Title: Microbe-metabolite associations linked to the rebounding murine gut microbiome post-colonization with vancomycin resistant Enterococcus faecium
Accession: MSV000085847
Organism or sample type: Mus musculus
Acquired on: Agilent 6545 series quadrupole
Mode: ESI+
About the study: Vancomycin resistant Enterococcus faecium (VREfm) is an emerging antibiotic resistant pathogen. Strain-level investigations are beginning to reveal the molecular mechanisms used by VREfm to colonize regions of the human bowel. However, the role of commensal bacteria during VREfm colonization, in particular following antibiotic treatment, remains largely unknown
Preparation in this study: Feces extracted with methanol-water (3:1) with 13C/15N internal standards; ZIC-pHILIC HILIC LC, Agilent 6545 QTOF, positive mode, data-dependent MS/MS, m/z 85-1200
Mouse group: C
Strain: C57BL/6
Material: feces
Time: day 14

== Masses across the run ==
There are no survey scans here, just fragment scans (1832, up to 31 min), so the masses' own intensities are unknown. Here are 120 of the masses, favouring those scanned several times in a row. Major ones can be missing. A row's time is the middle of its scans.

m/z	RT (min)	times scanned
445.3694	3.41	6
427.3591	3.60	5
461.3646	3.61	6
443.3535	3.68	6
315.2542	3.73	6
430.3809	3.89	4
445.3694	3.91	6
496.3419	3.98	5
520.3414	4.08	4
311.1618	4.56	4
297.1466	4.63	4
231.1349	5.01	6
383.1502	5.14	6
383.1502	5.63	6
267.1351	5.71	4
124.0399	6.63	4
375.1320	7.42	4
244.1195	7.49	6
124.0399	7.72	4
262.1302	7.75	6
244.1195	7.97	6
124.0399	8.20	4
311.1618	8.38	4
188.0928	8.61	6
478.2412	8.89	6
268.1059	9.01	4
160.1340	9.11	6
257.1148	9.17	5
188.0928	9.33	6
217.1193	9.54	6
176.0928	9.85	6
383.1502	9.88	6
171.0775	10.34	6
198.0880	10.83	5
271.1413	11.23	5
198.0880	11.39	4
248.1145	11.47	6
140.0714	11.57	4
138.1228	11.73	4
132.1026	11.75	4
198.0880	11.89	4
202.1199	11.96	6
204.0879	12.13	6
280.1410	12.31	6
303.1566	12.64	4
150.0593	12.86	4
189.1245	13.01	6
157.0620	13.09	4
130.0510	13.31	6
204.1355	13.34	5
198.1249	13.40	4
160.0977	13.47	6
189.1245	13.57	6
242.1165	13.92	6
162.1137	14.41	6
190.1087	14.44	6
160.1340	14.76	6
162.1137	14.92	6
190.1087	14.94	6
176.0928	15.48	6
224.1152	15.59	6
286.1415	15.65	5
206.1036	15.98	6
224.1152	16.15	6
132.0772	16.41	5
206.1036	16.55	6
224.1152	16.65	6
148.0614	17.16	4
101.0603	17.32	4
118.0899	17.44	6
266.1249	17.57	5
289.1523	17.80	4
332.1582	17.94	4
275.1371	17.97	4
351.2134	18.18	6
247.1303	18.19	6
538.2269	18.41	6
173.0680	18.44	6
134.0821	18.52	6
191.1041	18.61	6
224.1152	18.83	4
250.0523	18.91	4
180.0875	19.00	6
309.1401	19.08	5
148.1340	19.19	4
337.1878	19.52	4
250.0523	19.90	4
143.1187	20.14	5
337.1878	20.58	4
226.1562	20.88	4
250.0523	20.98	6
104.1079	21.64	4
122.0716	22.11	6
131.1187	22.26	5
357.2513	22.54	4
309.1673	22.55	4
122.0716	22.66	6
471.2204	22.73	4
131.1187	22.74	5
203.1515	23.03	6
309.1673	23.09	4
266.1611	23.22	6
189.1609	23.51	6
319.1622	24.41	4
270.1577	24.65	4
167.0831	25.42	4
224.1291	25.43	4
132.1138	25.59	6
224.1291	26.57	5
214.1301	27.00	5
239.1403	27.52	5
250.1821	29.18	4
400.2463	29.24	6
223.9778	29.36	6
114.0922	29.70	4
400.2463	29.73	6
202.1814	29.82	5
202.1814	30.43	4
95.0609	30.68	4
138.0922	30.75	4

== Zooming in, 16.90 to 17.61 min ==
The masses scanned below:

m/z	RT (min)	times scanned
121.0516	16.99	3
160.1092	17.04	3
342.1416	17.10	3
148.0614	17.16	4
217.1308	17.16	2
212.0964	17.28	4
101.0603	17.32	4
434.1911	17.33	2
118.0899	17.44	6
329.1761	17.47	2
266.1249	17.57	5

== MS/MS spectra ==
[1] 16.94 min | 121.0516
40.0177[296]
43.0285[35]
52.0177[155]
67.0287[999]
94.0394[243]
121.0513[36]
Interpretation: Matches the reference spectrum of Purine. Formula C5H4N4, ion [M+H]+, structure c1ncc2nc[nH]c2n1.
Peak assignments:
121.0513 C5H5N4+ (precursor)
94.0394 C4H4N3+ (loss of HCN)
67.0287 C3H3N2+ (loss of C2H2N2)
52.0177 C3H2N+ (loss of C2H3N3)
40.0177 C2H2N+ (loss of C3H3N3)

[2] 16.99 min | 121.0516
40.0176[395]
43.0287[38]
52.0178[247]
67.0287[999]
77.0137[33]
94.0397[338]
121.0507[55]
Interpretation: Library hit: Purine; C5H4N4; [M+H]+; c1ncnc2[nH]cnc12. (Imidazopyrimidines).
Peak assignments:
121.0507 C5H5N4+ (precursor)
94.0397 C4H4N3+ (loss of HCN)
67.0287 C3H3N2+ (loss of C2H2N2)
52.0178 C3H2N+ (loss of C2H3N3)
40.0176 C2H2N+ (loss of C3H3N3)

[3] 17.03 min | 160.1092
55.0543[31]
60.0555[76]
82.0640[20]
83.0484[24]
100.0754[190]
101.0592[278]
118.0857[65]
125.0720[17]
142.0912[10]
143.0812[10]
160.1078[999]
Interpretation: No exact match. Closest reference: 4-guanidinobutanoic acid, NC(N)=NCCCC(=O)O ([M+H]+ 146.0924), shifted by +14.0157 (+CH2). (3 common, 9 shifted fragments) Ion C6H14N3O2+, neutral C6H13N3O2. Probably one more CH2 (methylated form or homolog); the site is not known. The link is tentative.
Peak assignments:
160.1078 C6H14N3O2+ (precursor)
143.0812 C6H11N2O2+ (loss of NH3)
118.0857 C5H12NO2+ (loss of CH2N2)
101.0592 C5H9O2+ (loss of CH5N3)
100.0754 C5H10NO+ (loss of CH4N2O)
83.0484 C5H7O+ (loss of CH7N3O)
82.0640 C5H8N+ (loss of CH6N2O2)
55.0543 C4H7+

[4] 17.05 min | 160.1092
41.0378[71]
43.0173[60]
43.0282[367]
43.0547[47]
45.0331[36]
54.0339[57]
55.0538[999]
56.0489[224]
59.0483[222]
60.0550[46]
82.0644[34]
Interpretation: C6H14N3O2+; most likely C6H13N3O2 as [M+H]+. No structure assigned. Confidence 1.00.
Peak assignments:
59.0483 C3H7O+
56.0489 C3H6N+
55.0538 C4H7+
54.0339 C3H4N+
43.0547 C3H7+
43.0173 C2H3O+
41.0378 C3H5+
Ranked candidates for C6H13N3O2 [M+H]+:
delta-guanidinovaleric acid, N=C(N)NCCCCC(=O)O (0.29)
something else (0.71)

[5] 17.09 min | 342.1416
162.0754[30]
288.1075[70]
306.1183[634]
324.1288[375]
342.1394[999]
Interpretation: C12H24NO10+; most likely C12H23NO10 as [M+H]+. No structure assigned. Confidence 0.97.
Peak assignments:
342.1394 C12H24NO10+ (precursor)
324.1288 C12H22NO9+ (loss of H2O)
306.1183 C12H20NO8+ (loss of 2 H2O)
288.1075 C12H18NO7+ (loss of 3 H2O)
162.0754 C6H12NO4+
Ranked candidates for C12H23NO10 [M+H]+:
6-(alpha-glucosaminyl)-1D-myo-inositol, NC1C(OC2C(O)C(O)C(O)C(O)C2O)OC(CO)C(O)C1O (0.07)
O=CC(NCC(=O)C(O)C(O)C(O)CO)C(O)C(O)C(O)CO (in silico) (0.05)
NC1C(OC(C(O)C=O)C(O)C(O)CO)OC(CO)C(O)C1O (0.04)
O=C(CNC1C(O)OC(CO)C(O)C1O)C(O)C(O)C(O)CO (0.03)
NC(C=O)C(O)C(OC1OC(CO)C(O)C(O)C1O)C(O)CO (0.03)
something else (0.78)

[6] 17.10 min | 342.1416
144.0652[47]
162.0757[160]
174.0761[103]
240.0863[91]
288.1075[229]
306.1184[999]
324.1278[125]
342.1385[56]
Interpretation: C12H24NO10+; most likely C12H23NO10 as [M+H]+. No structure assigned. Confidence 0.96.
Peak assignments:
342.1385 C12H24NO10+ (precursor)
324.1278 C12H22NO9+ (loss of H2O)
306.1184 C12H20NO8+ (loss of 2 H2O)
288.1075 C12H18NO7+ (loss of 3 H2O)
240.0863 C11H14NO5+
174.0761 C7H12NO4+
162.0757 C6H12NO4+
144.0652 C6H10NO3+

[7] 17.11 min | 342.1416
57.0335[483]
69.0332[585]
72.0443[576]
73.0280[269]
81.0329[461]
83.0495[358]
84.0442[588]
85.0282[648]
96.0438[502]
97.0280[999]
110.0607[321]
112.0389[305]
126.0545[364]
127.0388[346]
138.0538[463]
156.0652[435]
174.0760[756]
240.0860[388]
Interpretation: C12H24NO10+; most likely C12H23NO10 as [M+H]+. No structure assigned. Confidence 0.98.
Peak assignments:
240.0860 C11H14NO5+
174.0760 C7H12NO4+
156.0652 C7H10NO3+
138.0538 C7H8NO2+
127.0388 C6H7O3+
126.0545 C6H8NO2+
112.0389 C5H6NO2+
110.0607 C6H8NO+
97.0280 C5H5O2+
96.0438 C5H6NO+
85.0282 C4H5O2+
84.0442 C4H6NO+
83.0495 C5H7O+
81.0329 C5H5O+
73.0280 C3H5O2+
72.0443 C3H6NO+
69.0332 C4H5O+
57.0335 C3H5O+

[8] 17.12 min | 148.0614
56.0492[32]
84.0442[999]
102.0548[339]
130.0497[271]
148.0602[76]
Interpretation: [M+H]+, C5H9NO4, NC(CCC(=O)O)C(=O)O, glutamic acid [level 2].
Peak assignments:
148.0602 C5H10NO4+ (precursor)
130.0497 C5H8NO3+ (loss of H2O)
102.0548 C4H8NO2+ (loss of CH2O2)
84.0442 C4H6NO+ (loss of CH2O2 + H2O)
56.0492 C3H6N+ (loss of C2H4O4)

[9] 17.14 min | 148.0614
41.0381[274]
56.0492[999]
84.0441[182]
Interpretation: Ion formula C5H10NO4+; adduct and structure open. Confidence 1.00. Likely class: Carboxylic acids and derivatives.
Peak assignments:
84.0441 C4H6NO+ (loss of CH2O2 + H2O)
56.0492 C3H6N+ (loss of C2H4O4)
41.0381 C3H5+

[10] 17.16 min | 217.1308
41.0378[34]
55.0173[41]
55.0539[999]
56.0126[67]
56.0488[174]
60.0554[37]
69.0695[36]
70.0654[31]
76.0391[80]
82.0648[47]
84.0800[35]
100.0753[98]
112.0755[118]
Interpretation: C8H17N4O3+; most likely C8H16N4O3 as [M+H]+. No structure assigned. Confidence 0.98. Likely class: Carboxylic acids and derivatives.
Peak assignments:
112.0755 C6H10NO+
100.0753 C5H10NO+
82.0648 C5H8N+
76.0391 C2H6NO2+
56.0488 C3H6N+
56.0126 C2H2NO+
55.0539 C4H7+
55.0173 C3H3O+
Ranked candidates for C8H16N4O3 [M+H]+:
2-[5-(diaminomethylideneamino)pentanoylamino]acetic acid, N=C(N)NCCCCC(=O)NCC(=O)O (in silico) (0.14)
something else (0.86)

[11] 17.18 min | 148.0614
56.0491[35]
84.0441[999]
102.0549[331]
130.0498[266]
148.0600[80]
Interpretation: [M+H]+ of glutamic acid (C5H9NO4); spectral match. OC(=O)C(N)CCC(=O)O. Belongs to Carboxylic acids and derivatives.
Peak assignments:
148.0600 C5H10NO4+ (precursor)
130.0498 C5H8NO3+ (loss of H2O)
102.0549 C4H8NO2+ (loss of CH2O2)
84.0441 C4H6NO+ (loss of CH2O2 + H2O)
56.0491 C3H6N+ (loss of C2H4O4)

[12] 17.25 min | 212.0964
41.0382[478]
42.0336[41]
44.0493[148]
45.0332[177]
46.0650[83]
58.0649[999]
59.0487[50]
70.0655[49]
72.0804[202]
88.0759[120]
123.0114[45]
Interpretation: [M]+ of C7H18NO4S, probably C[N+](C)(CCO)CCCS(=O)(=O)[O-]. Confidence 0.81.
Peak assignments:
123.0114 C3H7O3S+ (loss of C4H11NO)
88.0759 C4H10NO+
72.0804 C4H10N+
70.0655 C4H8N+
59.0487 C3H7O+
58.0649 C3H8N+ dimethyliminium
46.0650 C2H8N+
45.0332 C2H5O+
44.0493 C2H6N+
42.0336 C2H4N+
41.0382 C3H5+
Ranked candidates for C7H17NO4S [M]+:
C[N+](C)(CCO)CCCS(=O)(=O)[O-] (0.81)
something else (0.19)

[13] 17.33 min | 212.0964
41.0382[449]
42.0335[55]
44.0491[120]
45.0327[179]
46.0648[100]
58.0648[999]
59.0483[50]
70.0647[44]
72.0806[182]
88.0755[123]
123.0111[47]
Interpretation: [M]+ of C7H18NO4S, probably C[N+](C)(CCO)CCCS(=O)(=O)[O-]. Confidence 0.81. Likely class: Organic sulfonic acids and derivatives.
Peak assignments:
123.0111 C3H7O3S+ (loss of C4H11NO)
88.0755 C4H10NO+
72.0806 C4H10N+
70.0647 C4H8N+
59.0483 C3H7O+
58.0648 C3H8N+ dimethyliminium
46.0648 C2H8N+
45.0327 C2H5O+
44.0491 C2H6N+
42.0335 C2H4N+
41.0382 C3H5+
Ranked candidates for C7H17NO4S [M]+:
C[N+](C)(CCO)CCCS(=O)(=O)[O-] (0.81)
something else (0.19)

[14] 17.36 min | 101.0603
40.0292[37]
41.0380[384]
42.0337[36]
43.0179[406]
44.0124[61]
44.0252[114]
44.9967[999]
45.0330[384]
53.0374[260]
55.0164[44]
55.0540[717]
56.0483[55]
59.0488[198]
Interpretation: C5H9O2+; most likely C5H8O2 as [M+H]+. No structure assigned. Confidence 0.99.
Peak assignments:
59.0488 C3H7O+ (loss of C2H2O)
55.0540 C4H7+ (loss of CH2O2)
45.0330 C2H5O+ (loss of C3H4O)
44.9967 CHO2+ (loss of C4H8)
43.0179 C2H3O+ (loss of C3H6O)
41.0380 C3H5+ (loss of C2H4O2)
Ranked candidates for C5H8O2 [M+H]+:
4-pentenoic acid, C=CCCC(=O)O (0.05)
Tiglic acid, CC=C(C)C(=O)O (0.04)
Gamma-Valerolactone, CC1CCC(=O)O1 (0.04)
something else (0.87)

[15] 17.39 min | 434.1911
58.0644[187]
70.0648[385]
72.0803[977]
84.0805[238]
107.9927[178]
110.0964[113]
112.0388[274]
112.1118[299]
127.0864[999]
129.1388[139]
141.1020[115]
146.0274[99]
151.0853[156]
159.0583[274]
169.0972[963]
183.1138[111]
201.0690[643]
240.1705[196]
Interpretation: C17H32N5O4S2+; most likely C17H31N5O4S2 as [M+H]+. No structure assigned. Confidence 0.84.
Peak assignments:
240.1705 C12H22N3O2+
169.0972 C8H13N2O2+
159.0583 C6H11N2OS+
151.0853 C6H9N5+•
146.0274 C5H8NO2S+
141.1020 C7H13N2O+
129.1388 C7H17N2+
127.0864 C6H11N2O+
112.1118 C7H14N+
112.0388 C5H6NO2+
110.0964 C7H12N+
107.9927 C2H6NS2+
84.0805 C5H10N+
72.0803 C4H10N+
70.0648 C4H8N+
58.0644 C3H8N+

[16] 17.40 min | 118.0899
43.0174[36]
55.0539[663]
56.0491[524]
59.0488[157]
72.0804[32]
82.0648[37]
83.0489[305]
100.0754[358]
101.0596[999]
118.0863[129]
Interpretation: Ion formula C5H12NO2+; adduct and structure open. Confidence 0.92.
Peak assignments:
118.0863 C5H12NO2+ (precursor)
101.0596 C5H9O2+ (loss of NH3)
100.0754 C5H10NO+ (loss of H2O)
83.0489 C5H7O+ (loss of H2O + NH3)
59.0488 C3H7O+ (loss of C2H5NO)
56.0491 C3H6N+ (loss of C2H6O2)
55.0539 C4H7+ (loss of CH5NO2)

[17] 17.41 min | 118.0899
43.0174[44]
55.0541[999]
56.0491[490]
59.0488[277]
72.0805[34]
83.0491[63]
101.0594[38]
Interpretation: No formula scored well. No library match.

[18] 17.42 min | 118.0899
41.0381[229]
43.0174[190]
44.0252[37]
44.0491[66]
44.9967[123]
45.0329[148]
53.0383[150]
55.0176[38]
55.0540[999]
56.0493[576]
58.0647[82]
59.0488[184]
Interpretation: No formula scored well. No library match.

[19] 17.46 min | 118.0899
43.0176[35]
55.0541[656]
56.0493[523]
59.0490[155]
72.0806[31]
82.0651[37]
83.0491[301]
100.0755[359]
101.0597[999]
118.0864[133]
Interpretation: Ion formula C5H12NO2+; adduct and structure open. Confidence 0.92.
Peak assignments:
118.0864 C5H12NO2+ (precursor)
101.0597 C5H9O2+ (loss of NH3)
100.0755 C5H10NO+ (loss of H2O)
83.0491 C5H7O+ (loss of H2O + NH3)
59.0490 C3H7O+ (loss of C2H5NO)
56.0493 C3H6N+ (loss of C2H6O2)
55.0541 C4H7+ (loss of CH5NO2)

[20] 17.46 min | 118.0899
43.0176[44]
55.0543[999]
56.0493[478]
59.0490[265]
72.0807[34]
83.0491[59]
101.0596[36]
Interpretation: No formula scored well. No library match.

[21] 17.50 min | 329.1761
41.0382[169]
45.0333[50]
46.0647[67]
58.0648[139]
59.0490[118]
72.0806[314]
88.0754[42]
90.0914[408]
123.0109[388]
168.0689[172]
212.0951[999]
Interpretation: Low-mass fragments fit 90.0914 C4H12NO+, 72.0806 C4H10N+, 59.0490 C3H7O+, 58.0648 C3H8N+, 46.0647 C2H8N+, 45.0333 C2H5O+, 41.0382 C3H5+. No formula scored well. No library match.

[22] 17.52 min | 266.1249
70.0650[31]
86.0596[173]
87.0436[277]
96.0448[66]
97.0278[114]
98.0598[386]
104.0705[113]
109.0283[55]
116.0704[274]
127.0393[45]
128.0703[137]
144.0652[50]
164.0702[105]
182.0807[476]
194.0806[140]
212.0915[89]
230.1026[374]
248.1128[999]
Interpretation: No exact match. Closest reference: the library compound, O=CC(NCC(O)C(O)CO)C(O)C(O)C(O)CO ([M+H]+ 284.1340), shifted by -18.0106 (-H2O). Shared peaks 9, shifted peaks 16. Ion formula C10H20NO7+. The formula is firmer than the structure.
Peak assignments:
248.1128 C10H18NO6+ (loss of H2O)
230.1026 C10H16NO5+ (loss of 2 H2O)
212.0915 C10H14NO4+ (loss of 3 H2O)
194.0806 C10H12NO3+
182.0807 C9H12NO3+
164.0702 C9H10NO2+
144.0652 C6H10NO3+
128.0703 C6H10NO2+
127.0393 C6H7O3+
116.0704 C5H10NO2+
109.0283 C6H5O2+
104.0705 C4H10NO2+
98.0598 C5H8NO+
97.0278 C5H5O2+
96.0448 C5H6NO+
87.0436 C4H7O2+
86.0596 C4H8NO+

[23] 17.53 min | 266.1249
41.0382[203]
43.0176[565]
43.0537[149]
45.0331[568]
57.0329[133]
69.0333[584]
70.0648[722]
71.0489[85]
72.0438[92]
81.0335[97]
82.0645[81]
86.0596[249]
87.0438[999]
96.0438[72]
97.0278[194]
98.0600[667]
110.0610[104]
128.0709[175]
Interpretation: Ion formula C10H20NO7+; adduct and structure open. Confidence 1.00.
Peak assignments:
128.0709 C6H10NO2+
98.0600 C5H8NO+
97.0278 C5H5O2+
96.0438 C5H6NO+
87.0438 C4H7O2+
86.0596 C4H8NO+
82.0645 C5H8N+
81.0335 C5H5O+
72.0438 C3H6NO+
71.0489 C4H7O+
70.0648 C4H8N+
69.0333 C4H5O+
57.0329 C3H5O+
45.0331 C2H5O+
43.0537 C3H7+
43.0176 C2H3O+
41.0382 C3H5+

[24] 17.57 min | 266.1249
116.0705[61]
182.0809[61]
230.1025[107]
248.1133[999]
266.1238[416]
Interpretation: C10H20NO7+; most likely C10H19NO7 as [M+H]+. No structure assigned. Confidence 0.99. Likely class: Carboxylic acids and derivatives.
Peak assignments:
266.1238 C10H20NO7+ (precursor)
248.1133 C10H18NO6+ (loss of H2O)
230.1025 C10H16NO5+ (loss of 2 H2O)
182.0809 C9H12NO3+
116.0705 C5H10NO2+
Ranked candidates for C10H19NO7 [M+H]+:
1-[(3-carboxypropyl)amino]-1-deoxy-fructofuranose, O=C(O)CCCNCC1(O)OC(CO)C(O)C1O (0.11)
O=C(O)CCCNCC1(O)OCC(O)C(O)C1O (0.08)
O=C(O)CCCNCC(=O)C(O)C(O)C(O)CO (0.06)
O=CC(NCCCC(=O)O)C(O)C(O)C(O)CO (in silico) (0.03)
something else (0.72)

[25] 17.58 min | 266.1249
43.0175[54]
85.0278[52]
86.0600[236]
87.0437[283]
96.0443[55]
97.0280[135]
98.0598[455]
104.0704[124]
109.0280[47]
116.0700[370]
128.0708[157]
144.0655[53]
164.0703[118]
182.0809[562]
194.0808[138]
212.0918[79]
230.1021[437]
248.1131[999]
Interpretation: C10H20NO7+; most likely C10H19NO7 as [M+H]+. No structure assigned. Confidence 0.99.
Peak assignments:
248.1131 C10H18NO6+ (loss of H2O)
230.1021 C10H16NO5+ (loss of 2 H2O)
212.0918 C10H14NO4+ (loss of 3 H2O)
194.0808 C10H12NO3+
182.0809 C9H12NO3+
164.0703 C9H10NO2+
144.0655 C6H10NO3+
128.0708 C6H10NO2+
116.0700 C5H10NO2+
109.0280 C6H5O2+
104.0704 C4H10NO2+
98.0598 C5H8NO+
97.0280 C5H5O2+
96.0443 C5H6NO+
87.0437 C4H7O2+
86.0600 C4H8NO+
85.0278 C4H5O2+
43.0175 C2H3O+
Ranked candidates for C10H19NO7 [M+H]+:
1-[(3-carboxypropyl)amino]-1-deoxy-fructofuranose, O=C(O)CCCNCC1(O)OC(CO)C(O)C1O (0.16)
O=CC(NCCCC(=O)O)C(O)C(O)C(O)CO (in silico) (0.05)
something else (0.79)

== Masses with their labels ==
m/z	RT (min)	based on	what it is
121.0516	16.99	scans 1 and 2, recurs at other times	putatively Purine, C5H4N4 [M+H]+ (perhaps background, or a peak's tail)
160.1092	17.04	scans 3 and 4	probably C6H13N3O2 [M+H]+
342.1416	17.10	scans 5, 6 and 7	probably C12H23NO10 [M+H]+
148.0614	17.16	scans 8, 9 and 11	putatively glutamic acid, C5H9NO4 [M+H]+
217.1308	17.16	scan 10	probably C8H16N4O3 [M+H]+
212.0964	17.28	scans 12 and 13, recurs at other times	likely C[N+](C)(CCO)CCCS(=O)(=O)[O-], C7H18NO4S [M]+, usually a lab contaminant (perhaps background, or a peak's tail)
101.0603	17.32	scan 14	probably C5H8O2 [M+H]+
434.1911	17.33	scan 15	probably C17H31N5O4S2 [M+H]+
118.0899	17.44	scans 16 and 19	C5H12NO2+
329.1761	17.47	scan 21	no label
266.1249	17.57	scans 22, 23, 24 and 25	probably C10H19NO7 [M+H]+